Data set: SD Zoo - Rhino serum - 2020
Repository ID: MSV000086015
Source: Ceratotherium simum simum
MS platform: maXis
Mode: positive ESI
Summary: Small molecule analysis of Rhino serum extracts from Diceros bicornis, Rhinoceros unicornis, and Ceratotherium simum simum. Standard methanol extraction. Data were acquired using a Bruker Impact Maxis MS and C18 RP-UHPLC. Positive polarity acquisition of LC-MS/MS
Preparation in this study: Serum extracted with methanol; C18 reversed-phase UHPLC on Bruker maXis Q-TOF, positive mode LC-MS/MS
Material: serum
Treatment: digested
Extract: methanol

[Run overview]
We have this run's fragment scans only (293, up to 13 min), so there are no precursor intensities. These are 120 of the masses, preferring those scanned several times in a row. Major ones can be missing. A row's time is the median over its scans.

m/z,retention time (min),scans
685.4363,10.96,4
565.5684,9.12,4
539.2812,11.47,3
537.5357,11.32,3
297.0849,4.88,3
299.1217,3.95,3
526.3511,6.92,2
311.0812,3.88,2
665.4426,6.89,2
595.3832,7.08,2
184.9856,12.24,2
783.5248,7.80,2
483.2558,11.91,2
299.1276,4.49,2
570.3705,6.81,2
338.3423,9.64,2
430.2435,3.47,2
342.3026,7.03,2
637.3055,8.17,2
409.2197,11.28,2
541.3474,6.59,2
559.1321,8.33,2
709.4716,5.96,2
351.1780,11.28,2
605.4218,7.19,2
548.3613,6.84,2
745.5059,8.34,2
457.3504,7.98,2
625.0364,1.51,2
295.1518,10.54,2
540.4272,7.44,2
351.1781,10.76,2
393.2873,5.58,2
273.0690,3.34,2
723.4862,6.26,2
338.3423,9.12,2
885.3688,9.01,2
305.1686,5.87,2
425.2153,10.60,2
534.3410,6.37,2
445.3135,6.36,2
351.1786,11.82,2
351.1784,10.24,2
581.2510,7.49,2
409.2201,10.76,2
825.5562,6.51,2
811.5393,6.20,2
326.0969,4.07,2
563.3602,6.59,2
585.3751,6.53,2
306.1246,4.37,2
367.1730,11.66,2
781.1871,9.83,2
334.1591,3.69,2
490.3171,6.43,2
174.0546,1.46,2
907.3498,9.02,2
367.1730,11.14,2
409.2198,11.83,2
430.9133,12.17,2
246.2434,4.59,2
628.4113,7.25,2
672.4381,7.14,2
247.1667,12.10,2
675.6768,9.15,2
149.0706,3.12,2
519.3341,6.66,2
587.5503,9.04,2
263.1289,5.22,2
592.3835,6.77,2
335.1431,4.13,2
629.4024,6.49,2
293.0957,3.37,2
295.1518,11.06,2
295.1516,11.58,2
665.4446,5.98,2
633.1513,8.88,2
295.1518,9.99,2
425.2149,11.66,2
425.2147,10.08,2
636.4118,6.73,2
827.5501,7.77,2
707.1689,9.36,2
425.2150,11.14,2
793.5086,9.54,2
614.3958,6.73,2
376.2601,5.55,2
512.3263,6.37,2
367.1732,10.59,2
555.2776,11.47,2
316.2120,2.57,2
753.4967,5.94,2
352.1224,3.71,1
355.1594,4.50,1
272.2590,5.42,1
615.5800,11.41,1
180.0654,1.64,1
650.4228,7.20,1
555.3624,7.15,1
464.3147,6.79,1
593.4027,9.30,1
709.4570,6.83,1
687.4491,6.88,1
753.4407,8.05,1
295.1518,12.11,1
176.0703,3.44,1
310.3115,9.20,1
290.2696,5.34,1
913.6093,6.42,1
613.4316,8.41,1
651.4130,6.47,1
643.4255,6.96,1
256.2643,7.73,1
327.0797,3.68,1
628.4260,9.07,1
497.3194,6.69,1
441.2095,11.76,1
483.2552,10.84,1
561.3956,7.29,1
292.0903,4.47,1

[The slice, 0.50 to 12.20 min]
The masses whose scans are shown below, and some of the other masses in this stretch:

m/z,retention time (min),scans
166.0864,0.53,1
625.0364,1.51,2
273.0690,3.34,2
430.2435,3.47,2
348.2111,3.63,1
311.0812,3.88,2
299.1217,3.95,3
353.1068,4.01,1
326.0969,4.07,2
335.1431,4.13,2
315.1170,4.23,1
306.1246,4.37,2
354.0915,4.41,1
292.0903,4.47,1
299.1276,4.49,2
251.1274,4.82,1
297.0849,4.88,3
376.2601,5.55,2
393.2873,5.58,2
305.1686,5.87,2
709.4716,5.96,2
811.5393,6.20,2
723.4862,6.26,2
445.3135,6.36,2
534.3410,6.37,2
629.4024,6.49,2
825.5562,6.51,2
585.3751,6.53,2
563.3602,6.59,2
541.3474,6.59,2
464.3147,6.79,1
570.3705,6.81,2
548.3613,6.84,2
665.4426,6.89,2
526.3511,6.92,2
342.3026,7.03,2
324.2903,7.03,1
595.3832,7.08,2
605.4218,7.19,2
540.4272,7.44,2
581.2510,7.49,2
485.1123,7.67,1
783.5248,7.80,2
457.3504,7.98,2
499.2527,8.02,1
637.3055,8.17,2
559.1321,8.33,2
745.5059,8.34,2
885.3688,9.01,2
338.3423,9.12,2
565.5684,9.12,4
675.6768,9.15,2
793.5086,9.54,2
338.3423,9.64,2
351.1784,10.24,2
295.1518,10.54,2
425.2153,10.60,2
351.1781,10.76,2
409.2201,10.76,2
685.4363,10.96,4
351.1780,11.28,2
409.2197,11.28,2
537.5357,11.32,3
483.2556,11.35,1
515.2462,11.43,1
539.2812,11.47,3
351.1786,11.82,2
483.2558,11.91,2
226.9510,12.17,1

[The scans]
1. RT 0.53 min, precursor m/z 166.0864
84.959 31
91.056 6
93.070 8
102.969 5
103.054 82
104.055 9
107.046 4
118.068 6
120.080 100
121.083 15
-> Likely Phenylalanine, NC(Cc1ccccc1)C(=O)O (C9H11NO2, [M+H]+). Estimated probability 0.90. Likely class: Carboxylic acids and derivatives.
Peak assignments:
m/z 120.080 C8H10N+ phenylalanine immonium
m/z 103.054 C8H7+ loss of CH5NO2
m/z 93.070 C7H9+ (piece *Cc1ccccc1)
Candidates for C9H11NO2 [M+H]+, with the chance of each:
Phenylalanine, NC(Cc1ccccc1)C(=O)O, p=90%
not listed, p=10%

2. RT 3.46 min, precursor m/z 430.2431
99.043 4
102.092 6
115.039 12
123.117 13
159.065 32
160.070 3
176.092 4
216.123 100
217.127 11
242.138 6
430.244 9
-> Likely COC(=O)CCC(=O)OCCN1C(C)(C)CC(OC(=O)CCC(=O)OC)CC1(C)C (C21H35NO8, [M+H]+). Estimated probability 0.78. Likely class: Carboxylic acids and derivatives.
Peak assignments:
m/z 430.244 C21H36NO8+ precursor
m/z 242.138 C12H20NO4+
m/z 216.123 C10H18NO4+
m/z 159.065 C7H11O4+ (piece *CCOC(=O)CCC(=O)OC)
m/z 123.117 C9H15+
m/z 115.039 C5H7O3+ (piece *C(=O)CCC(=O)OC)
m/z 102.092 C5H12NO+
m/z 99.043 C5H7O2+
Candidates for C21H35NO8 [M+H]+, with the chance of each:
COC(=O)CCC(=O)OCCN1C(C)(C)CC(OC(=O)CCC(=O)OC)CC1(C)C, p=78%
not listed, p=22%

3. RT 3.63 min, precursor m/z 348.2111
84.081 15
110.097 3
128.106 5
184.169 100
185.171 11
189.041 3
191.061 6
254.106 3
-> Candidate ion formulas, none certain: C19H30N3OS+, score 0.54. The first would be C19H29N3OS as [M+H]+. If C19H30N3OS+: fragment formulas: 184.169 C11H22NO+, 128.106 C7H14NO+, 84.081 C5H10N+.

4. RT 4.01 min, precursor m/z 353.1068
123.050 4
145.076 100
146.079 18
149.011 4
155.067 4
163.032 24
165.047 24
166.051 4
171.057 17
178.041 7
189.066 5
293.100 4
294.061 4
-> Ion formula probably C18H17N4O2S+. Estimated probability 0.73.
Peak assignments:
m/z 189.066 C10H9N2O2+
m/z 165.047 C8H9N2S+
m/z 163.032 C8H7N2S+
m/z 145.076 C9H9N2+

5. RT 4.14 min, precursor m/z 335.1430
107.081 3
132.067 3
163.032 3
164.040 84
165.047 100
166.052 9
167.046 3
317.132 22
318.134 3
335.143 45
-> C17H23N2O3S+ fits the precursor's mass; [M+H]+ of C17H22N2O3S. Structure not assigned.
Peak assignments:
m/z 335.143 C17H23N2O3S+ precursor
m/z 317.132 C17H21N2O2S+ loss of H2O
m/z 165.047 C8H9N2S+
m/z 164.040 C8H8N2S+•

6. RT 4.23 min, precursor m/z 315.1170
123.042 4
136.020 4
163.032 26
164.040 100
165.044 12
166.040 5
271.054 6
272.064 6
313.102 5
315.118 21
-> Likely formula C17H18N2O2S ([M+H]+, ion C17H19N2O2S+). Estimated probability 0.76.
Peak assignments:
m/z 315.118 C17H19N2O2S+ precursor
m/z 164.040 C8H8N2S+•
m/z 163.032 C8H7N2S+

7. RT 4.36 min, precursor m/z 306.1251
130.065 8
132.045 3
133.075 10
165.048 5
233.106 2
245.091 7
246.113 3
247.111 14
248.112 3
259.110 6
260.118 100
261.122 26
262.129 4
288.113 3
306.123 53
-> Likely formula C18H15N3O2 ([M+H]+, ion C18H16N3O2+). Estimated probability 0.99.
Peak assignments:
m/z 306.123 C18H16N3O2+ precursor
m/z 260.118 C17H14N3+ loss of CH2O2
m/z 133.075 C8H9N2+
m/z 130.065 C9H8N+

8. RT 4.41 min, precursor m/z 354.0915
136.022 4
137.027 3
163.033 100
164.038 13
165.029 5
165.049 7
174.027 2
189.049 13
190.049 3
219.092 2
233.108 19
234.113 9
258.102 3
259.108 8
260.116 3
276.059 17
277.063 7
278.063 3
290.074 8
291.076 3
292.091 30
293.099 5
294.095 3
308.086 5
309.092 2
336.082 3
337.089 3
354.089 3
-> Formula only (level 4): C15H16FN3O4S, [M+H]+.
Peak assignments:
m/z 354.089 C15H17FN3O4S+ precursor
m/z 308.086 C14H15FN3O2S+ loss of CH2O2
m/z 292.091 C14H15FN3OS+ loss of CH2O3
m/z 290.074 C14H13FN3OS+ loss of CH2O2 + H2O
m/z 276.059 C13H11FN3OS+ loss of C2H6O3
m/z 233.108 C13H14FN2O+
m/z 189.049 C7H10FN2OS+
m/z 165.049 C5H10FN2OS+
m/z 163.033 C5H8FN2OS+

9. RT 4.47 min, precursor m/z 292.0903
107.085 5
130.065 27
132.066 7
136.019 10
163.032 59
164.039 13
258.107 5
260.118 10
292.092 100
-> By mass alone: 130.065 C9H8N+. Candidate ion formulas, none certain: C17H14N3S+, score 0.45.

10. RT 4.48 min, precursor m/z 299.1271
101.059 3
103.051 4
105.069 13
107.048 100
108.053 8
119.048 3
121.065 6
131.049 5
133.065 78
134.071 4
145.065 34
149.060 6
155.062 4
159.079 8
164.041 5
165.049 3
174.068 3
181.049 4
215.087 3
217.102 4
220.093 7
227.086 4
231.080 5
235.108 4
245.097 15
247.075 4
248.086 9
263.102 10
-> [M+H]+ of C18H18O4. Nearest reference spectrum Enterolactone, O=C1OCC(Cc2cccc(O)c2)C1Cc1cccc(O)c1; the fit is partial, so an isomer is as likely. Compound class: Lignans, neolignans and related compounds > Furanoid lignans.
Peak assignments:
m/z 159.079 C11H11O+
m/z 149.060 C9H9O2+
m/z 145.065 C10H9O+
m/z 133.065 C9H9O+
m/z 131.049 C9H7O+
m/z 121.065 C8H9O+
m/z 119.048 C8H7O+
m/z 107.048 C7H7O+
m/z 105.069 C8H9+

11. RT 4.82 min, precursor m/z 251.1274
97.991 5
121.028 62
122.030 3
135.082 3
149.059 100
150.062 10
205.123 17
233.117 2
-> Likely formula C14H18O4 ([M+H]+, ion C14H19O4+). Estimated probability 0.98. Likely class: Organooxygen compounds.
Peak assignments:
m/z 149.059 C9H9O2+
m/z 121.028 C7H5O2+

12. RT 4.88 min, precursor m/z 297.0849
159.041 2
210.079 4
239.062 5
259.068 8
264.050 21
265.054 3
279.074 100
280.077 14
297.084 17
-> Putatively Flunixin (C14H11F3N2O2, [M+H]+): Cc1c(Nc2ncccc2C(=O)O)cccc1C(F)(F)F. Belongs to Benzene and substituted derivatives.
Peak assignments:
m/z 297.084 C14H12F3N2O2+ precursor
m/z 279.074 C14H10F3N2O+ loss of H2O
m/z 264.050 C13H7F3N2O+•
m/z 259.068 C11H10F3N2O2+ loss of C3H2
m/z 239.062 C11H9F2N2O2+ loss of C3H3F
m/z 159.041 C8H6F3+ (piece *c1cccc(C(F)(F)F)c1C)

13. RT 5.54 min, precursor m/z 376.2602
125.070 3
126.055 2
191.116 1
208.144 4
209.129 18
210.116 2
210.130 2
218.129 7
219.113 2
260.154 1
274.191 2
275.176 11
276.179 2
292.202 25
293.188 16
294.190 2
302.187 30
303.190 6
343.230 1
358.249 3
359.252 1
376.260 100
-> Likely CC(C)(C)C(=O)Nc1cc(NC(=O)C(C)(C)C)cc(NC(=O)C(C)(C)C)c1 (C21H33N3O3, [M+H]+). Estimated probability 0.71. Likely class: Benzene and substituted derivatives.
Peak assignments:
m/z 376.260 C21H34N3O3+ precursor
m/z 302.187 C19H26O3+•
m/z 292.202 C18H28O3+•
m/z 274.191 C16H24N3O+
m/z 219.113 C12H15N2O2+
m/z 218.129 C12H16N3O+
m/z 208.144 C11H18N3O+
m/z 191.116 C11H15N2O+
m/z 126.055 C6H8NO2+
m/z 125.070 C6H9N2O+
Candidates for C21H33N3O3 [M+H]+, with the chance of each:
CC(C)(C)C(=O)Nc1cc(NC(=O)C(C)(C)C)cc(NC(=O)C(C)(C)C)c1, p=71%
not listed, p=29%

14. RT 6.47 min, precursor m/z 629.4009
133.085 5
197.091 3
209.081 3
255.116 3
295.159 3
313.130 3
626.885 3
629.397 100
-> Ion formula probably C35H58NaO8+. This scan alone may not settle the call.

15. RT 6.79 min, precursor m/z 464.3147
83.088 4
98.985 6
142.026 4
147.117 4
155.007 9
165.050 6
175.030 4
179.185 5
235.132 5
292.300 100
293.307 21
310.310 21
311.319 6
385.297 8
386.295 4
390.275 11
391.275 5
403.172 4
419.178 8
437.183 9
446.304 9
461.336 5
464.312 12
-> Likely formula C23H46NO6P ([M+H]+, ion C23H47NO6P+). Estimated probability 0.96. Likely class: Glycerophospholipids.
Peak assignments:
m/z 464.312 C23H47NO6P+ precursor
m/z 390.275 C20H41NO4P+ loss of C3H6O2
m/z 310.310 C20H40NO+
m/z 292.300 C20H38N+
m/z 235.132 C14H19O3+
m/z 98.985 H4O4P+
Candidates for C23H46NO6P [M+H]+, with the chance of each:
CCCCCC=CCC=CCCCCCCCCNCCOP(=O)(O)OCC(O)CO (in silico), p=14%
not listed, p=86%

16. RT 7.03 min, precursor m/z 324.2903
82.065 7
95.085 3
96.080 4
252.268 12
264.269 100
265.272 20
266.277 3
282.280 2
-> Ion formula C20H38NO2+; adduct and structure open. This scan alone may not settle the call.

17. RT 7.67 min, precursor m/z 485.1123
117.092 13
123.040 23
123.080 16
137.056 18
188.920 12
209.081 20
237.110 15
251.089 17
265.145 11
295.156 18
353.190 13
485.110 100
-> Ion formula C23H21F3N2NaO3S+; adduct and structure open. Another ion of the same compound would help confirm this. Estimated probability 0.90.
Peak assignments:
m/z 485.110 C23H21F3N2NaO3S+ precursor
m/z 295.156 C19H21NO2+•
m/z 123.080 C8H11O+

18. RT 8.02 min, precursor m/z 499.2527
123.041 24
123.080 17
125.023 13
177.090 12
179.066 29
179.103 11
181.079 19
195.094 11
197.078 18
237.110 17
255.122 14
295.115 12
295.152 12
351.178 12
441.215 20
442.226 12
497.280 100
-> By mass alone: 125.023 C6H5O3+, 123.080 C8H11O+.

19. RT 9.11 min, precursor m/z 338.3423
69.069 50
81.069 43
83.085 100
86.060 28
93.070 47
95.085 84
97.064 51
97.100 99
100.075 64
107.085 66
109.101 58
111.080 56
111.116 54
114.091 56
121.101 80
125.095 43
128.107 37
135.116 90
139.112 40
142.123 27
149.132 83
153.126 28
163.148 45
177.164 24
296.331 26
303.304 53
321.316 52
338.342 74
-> Ion formula C22H44NO+; adduct and structure open. Estimated probability 1.00. Likely class: Fatty Acyls.
Peak assignments:
m/z 338.342 C22H44NO+ precursor
m/z 303.304 C22H39+ loss of H2O + NH3
m/z 296.331 C20H42N+ loss of C2H2O
m/z 177.164 C13H21+
m/z 163.148 C12H19+
m/z 153.126 C10H17O+
m/z 149.132 C11H17+
m/z 142.123 C8H16NO+
m/z 139.112 C9H15O+
m/z 135.116 C10H15+
m/z 128.107 C7H14NO+
m/z 125.095 C8H13O+
m/z 121.101 C9H13+
m/z 114.091 C6H12NO+
m/z 111.116 C8H15+
m/z 111.080 C7H11O+
m/z 109.101 C8H13+
m/z 107.085 C8H11+
m/z 100.075 C5H10NO+
m/z 97.100 C7H13+
m/z 97.064 C6H9O+
m/z 95.085 C7H11+
m/z 93.070 C7H9+
m/z 86.060 C4H8NO+
m/z 83.085 C6H11+
m/z 81.069 C6H9+
m/z 69.069 C5H9+

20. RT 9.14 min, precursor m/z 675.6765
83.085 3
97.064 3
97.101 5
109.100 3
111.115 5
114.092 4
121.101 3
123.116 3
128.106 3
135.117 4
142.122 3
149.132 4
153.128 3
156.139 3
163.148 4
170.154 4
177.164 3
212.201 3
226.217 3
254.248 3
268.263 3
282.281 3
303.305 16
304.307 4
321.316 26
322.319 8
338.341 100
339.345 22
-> Ion formula C44H87N2O2+; adduct and structure open. Estimated probability 1.00. Likely class: Fatty Acyls.
Peak assignments:
m/z 338.341 C22H44NO+
m/z 97.101 C7H13+

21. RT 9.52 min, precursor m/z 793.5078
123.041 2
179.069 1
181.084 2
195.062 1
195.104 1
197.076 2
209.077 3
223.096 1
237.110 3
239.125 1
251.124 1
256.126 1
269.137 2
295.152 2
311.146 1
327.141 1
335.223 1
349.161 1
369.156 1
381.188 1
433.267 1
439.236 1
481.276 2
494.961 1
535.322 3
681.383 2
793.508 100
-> Ion formula probably C42H74NaO12+. Estimated probability 0.52.
Peak assignments:
m/z 793.508 C42H74NaO12+ precursor
m/z 535.322 C28H48NaO8+
m/z 381.188 C18H30NaO7+
m/z 349.161 C17H26NaO6+
m/z 327.141 C14H24NaO7+
m/z 311.146 C14H24NaO6+
m/z 295.152 C16H23O5+
m/z 269.137 C14H21O5+
m/z 251.124 C12H20NaO4+
m/z 239.125 C11H20NaO4+
m/z 237.110 C11H18NaO4+
m/z 223.096 C12H15O4+
m/z 209.077 C9H14NaO4+
m/z 195.062 C8H12NaO4+
m/z 181.084 C8H14NaO3+
m/z 179.069 C10H11O3+

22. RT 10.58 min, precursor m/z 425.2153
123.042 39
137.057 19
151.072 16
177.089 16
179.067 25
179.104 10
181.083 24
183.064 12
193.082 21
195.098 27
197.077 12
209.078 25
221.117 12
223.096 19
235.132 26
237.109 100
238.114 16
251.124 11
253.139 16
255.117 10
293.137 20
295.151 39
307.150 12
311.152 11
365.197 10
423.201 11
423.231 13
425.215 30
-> Likely formula C20H34O8 ([M+Na]+, ion C20H34NaO8+). Estimated probability 0.90.
Peak assignments:
m/z 425.215 C20H34NaO8+ precursor
m/z 307.150 C15H24NaO5+
m/z 295.151 C14H24NaO5+
m/z 251.124 C12H20NaO4+
m/z 237.109 C11H18NaO4+
m/z 235.132 C14H19O3+
m/z 223.096 C12H15O4+
m/z 221.117 C13H17O3+
m/z 209.078 C9H14NaO4+
m/z 197.077 C8H14NaO4+
m/z 195.098 C9H16NaO3+
m/z 193.082 C9H14NaO3+
m/z 183.064 C9H11O4+
m/z 181.083 C8H14NaO3+
m/z 179.104 C9H16NaO2+
m/z 179.067 C8H12NaO3+
m/z 151.072 C7H12NaO2+
m/z 137.057 C6H10NaO2+

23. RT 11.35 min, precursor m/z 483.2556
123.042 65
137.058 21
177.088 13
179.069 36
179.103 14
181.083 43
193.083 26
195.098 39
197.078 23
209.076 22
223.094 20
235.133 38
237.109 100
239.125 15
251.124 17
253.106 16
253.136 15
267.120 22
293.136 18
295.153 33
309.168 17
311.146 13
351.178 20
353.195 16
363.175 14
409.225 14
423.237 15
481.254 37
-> Unassigned.

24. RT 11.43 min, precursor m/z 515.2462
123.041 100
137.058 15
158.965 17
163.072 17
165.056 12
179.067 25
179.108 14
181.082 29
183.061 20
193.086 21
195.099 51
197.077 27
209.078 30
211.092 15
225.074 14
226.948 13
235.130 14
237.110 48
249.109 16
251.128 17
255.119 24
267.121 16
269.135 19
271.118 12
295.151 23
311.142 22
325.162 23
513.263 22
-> Ion formula probably C21H35N6O9+. The call may need more than this one scan. Estimated probability 0.65.
Peak assignments:
m/z 295.151 C12H19N6O3+
m/z 271.118 C14H15N4O2+
m/z 269.135 C10H17N6O3+
m/z 267.121 C14H19O5+
m/z 255.119 C9H15N6O3+
m/z 251.128 C15H15N4+
m/z 249.109 C10H13N6O2+
m/z 235.130 C10H15N6O+
m/z 225.074 C9H11N3O4+•
m/z 211.092 C6H15N2O6+
m/z 209.078 C7H9N6O2+
m/z 195.099 C7H11N6O+
m/z 193.086 C11H13O3+
m/z 183.061 C4H11N2O6+
m/z 179.067 C6H7N6O+
m/z 165.056 C12H7N+•
m/z 163.072 C6H7N6+
m/z 137.058 C6H7N3O+•

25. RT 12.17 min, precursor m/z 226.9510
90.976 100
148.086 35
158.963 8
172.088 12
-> Likely salt cluster ion. This scan alone may not settle the call. Estimated probability 0.95.

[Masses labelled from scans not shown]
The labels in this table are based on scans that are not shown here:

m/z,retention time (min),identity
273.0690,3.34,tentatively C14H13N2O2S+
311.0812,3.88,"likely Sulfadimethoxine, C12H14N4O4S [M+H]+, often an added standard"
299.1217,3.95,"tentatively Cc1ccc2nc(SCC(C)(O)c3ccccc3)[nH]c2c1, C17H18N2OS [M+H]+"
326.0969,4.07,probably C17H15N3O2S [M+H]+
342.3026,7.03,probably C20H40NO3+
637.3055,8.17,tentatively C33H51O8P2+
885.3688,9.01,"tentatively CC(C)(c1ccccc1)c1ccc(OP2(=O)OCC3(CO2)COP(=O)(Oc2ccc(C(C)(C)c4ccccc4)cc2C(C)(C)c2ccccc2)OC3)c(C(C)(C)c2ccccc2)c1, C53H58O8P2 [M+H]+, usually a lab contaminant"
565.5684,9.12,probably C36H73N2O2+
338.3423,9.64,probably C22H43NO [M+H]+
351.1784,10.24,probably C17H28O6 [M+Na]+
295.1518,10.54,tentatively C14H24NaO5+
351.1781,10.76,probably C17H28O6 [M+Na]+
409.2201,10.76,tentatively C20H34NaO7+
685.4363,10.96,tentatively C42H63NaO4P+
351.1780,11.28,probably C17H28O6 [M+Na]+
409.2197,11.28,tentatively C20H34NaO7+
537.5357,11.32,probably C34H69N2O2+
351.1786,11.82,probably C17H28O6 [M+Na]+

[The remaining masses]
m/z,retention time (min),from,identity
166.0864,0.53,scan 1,"likely Phenylalanine, C9H11NO2 [M+H]+"
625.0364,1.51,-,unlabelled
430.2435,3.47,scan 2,"likely COC(=O)CCC(=O)OCCN1C(C)(C)CC(OC(=O)CCC(=O)OC)CC1(C)C, C21H35NO8 [M+H]+, usually a lab contaminant"
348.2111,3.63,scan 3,unlabelled
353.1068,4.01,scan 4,tentatively C18H17N4O2S+
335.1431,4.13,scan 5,probably C17H22N2O3S [M+H]+
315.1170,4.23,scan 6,probably C17H18N2O2S [M+H]+
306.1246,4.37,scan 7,probably C18H15N3O2 [M+H]+
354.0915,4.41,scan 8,probably C15H16FN3O4S [M+H]+
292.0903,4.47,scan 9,unlabelled
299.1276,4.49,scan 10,"tentatively Enterolactone or an isomer, C18H18O4 [M+H]+"
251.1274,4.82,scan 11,probably C14H18O4 [M+H]+
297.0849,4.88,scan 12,"putatively Flunixin, C14H11F3N2O2 [M+H]+"
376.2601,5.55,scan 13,"likely CC(C)(C)C(=O)Nc1cc(NC(=O)C(C)(C)C)cc(NC(=O)C(C)(C)C)c1, C21H33N3O3 [M+H]+, usually a lab contaminant"
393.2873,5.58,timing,"probably [M+NH4]+ of the molecule that gives 376.2601 (C21H33N3O3), usually a lab contaminant"
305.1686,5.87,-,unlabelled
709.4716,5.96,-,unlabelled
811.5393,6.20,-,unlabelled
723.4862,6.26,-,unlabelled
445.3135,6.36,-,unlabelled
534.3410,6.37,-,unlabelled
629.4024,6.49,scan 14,"tentatively C35H58NaO8+, in a PEG-type series, so probably a contaminant"
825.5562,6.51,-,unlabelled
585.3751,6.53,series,"probably an ethoxylated polymer, one of a series with steps of C2H4O"
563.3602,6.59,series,"probably an ethoxylated polymer, one of a series with steps of C2H4O"
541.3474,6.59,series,"probably an ethoxylated polymer, one of a series with steps of C2H4O"
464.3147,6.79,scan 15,probably C23H46NO6P [M+H]+
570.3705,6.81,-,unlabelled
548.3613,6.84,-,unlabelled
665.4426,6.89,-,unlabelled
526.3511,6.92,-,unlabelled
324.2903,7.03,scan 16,probably C20H38NO2+
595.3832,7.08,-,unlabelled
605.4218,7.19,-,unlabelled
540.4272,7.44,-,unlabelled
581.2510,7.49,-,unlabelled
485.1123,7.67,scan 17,probably C23H21F3N2NaO3S+
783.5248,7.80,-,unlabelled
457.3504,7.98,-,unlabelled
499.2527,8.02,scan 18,unlabelled
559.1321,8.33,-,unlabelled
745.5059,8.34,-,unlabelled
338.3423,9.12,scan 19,C22H44NO+
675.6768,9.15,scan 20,C44H87N2O2+
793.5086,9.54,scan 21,tentatively C42H74NaO12+
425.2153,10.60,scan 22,probably C20H34O8 [M+Na]+
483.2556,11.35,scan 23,unlabelled
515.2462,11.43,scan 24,tentatively C21H35N6O9+
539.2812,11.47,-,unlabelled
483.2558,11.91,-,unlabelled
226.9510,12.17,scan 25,probably a salt cluster ion

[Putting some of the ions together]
- At 5.55 min, 2 masses probably come from one molecule, likely CC(C)(C)C(=O)Nc1cc(NC(=O)C(C)(C)C)cc(NC(=O)C(C)(C)C)c1 (C21H33N3O3), usually a lab contaminant: 376.2601 [M+H]+ and 393.2873 [M+NH4]+.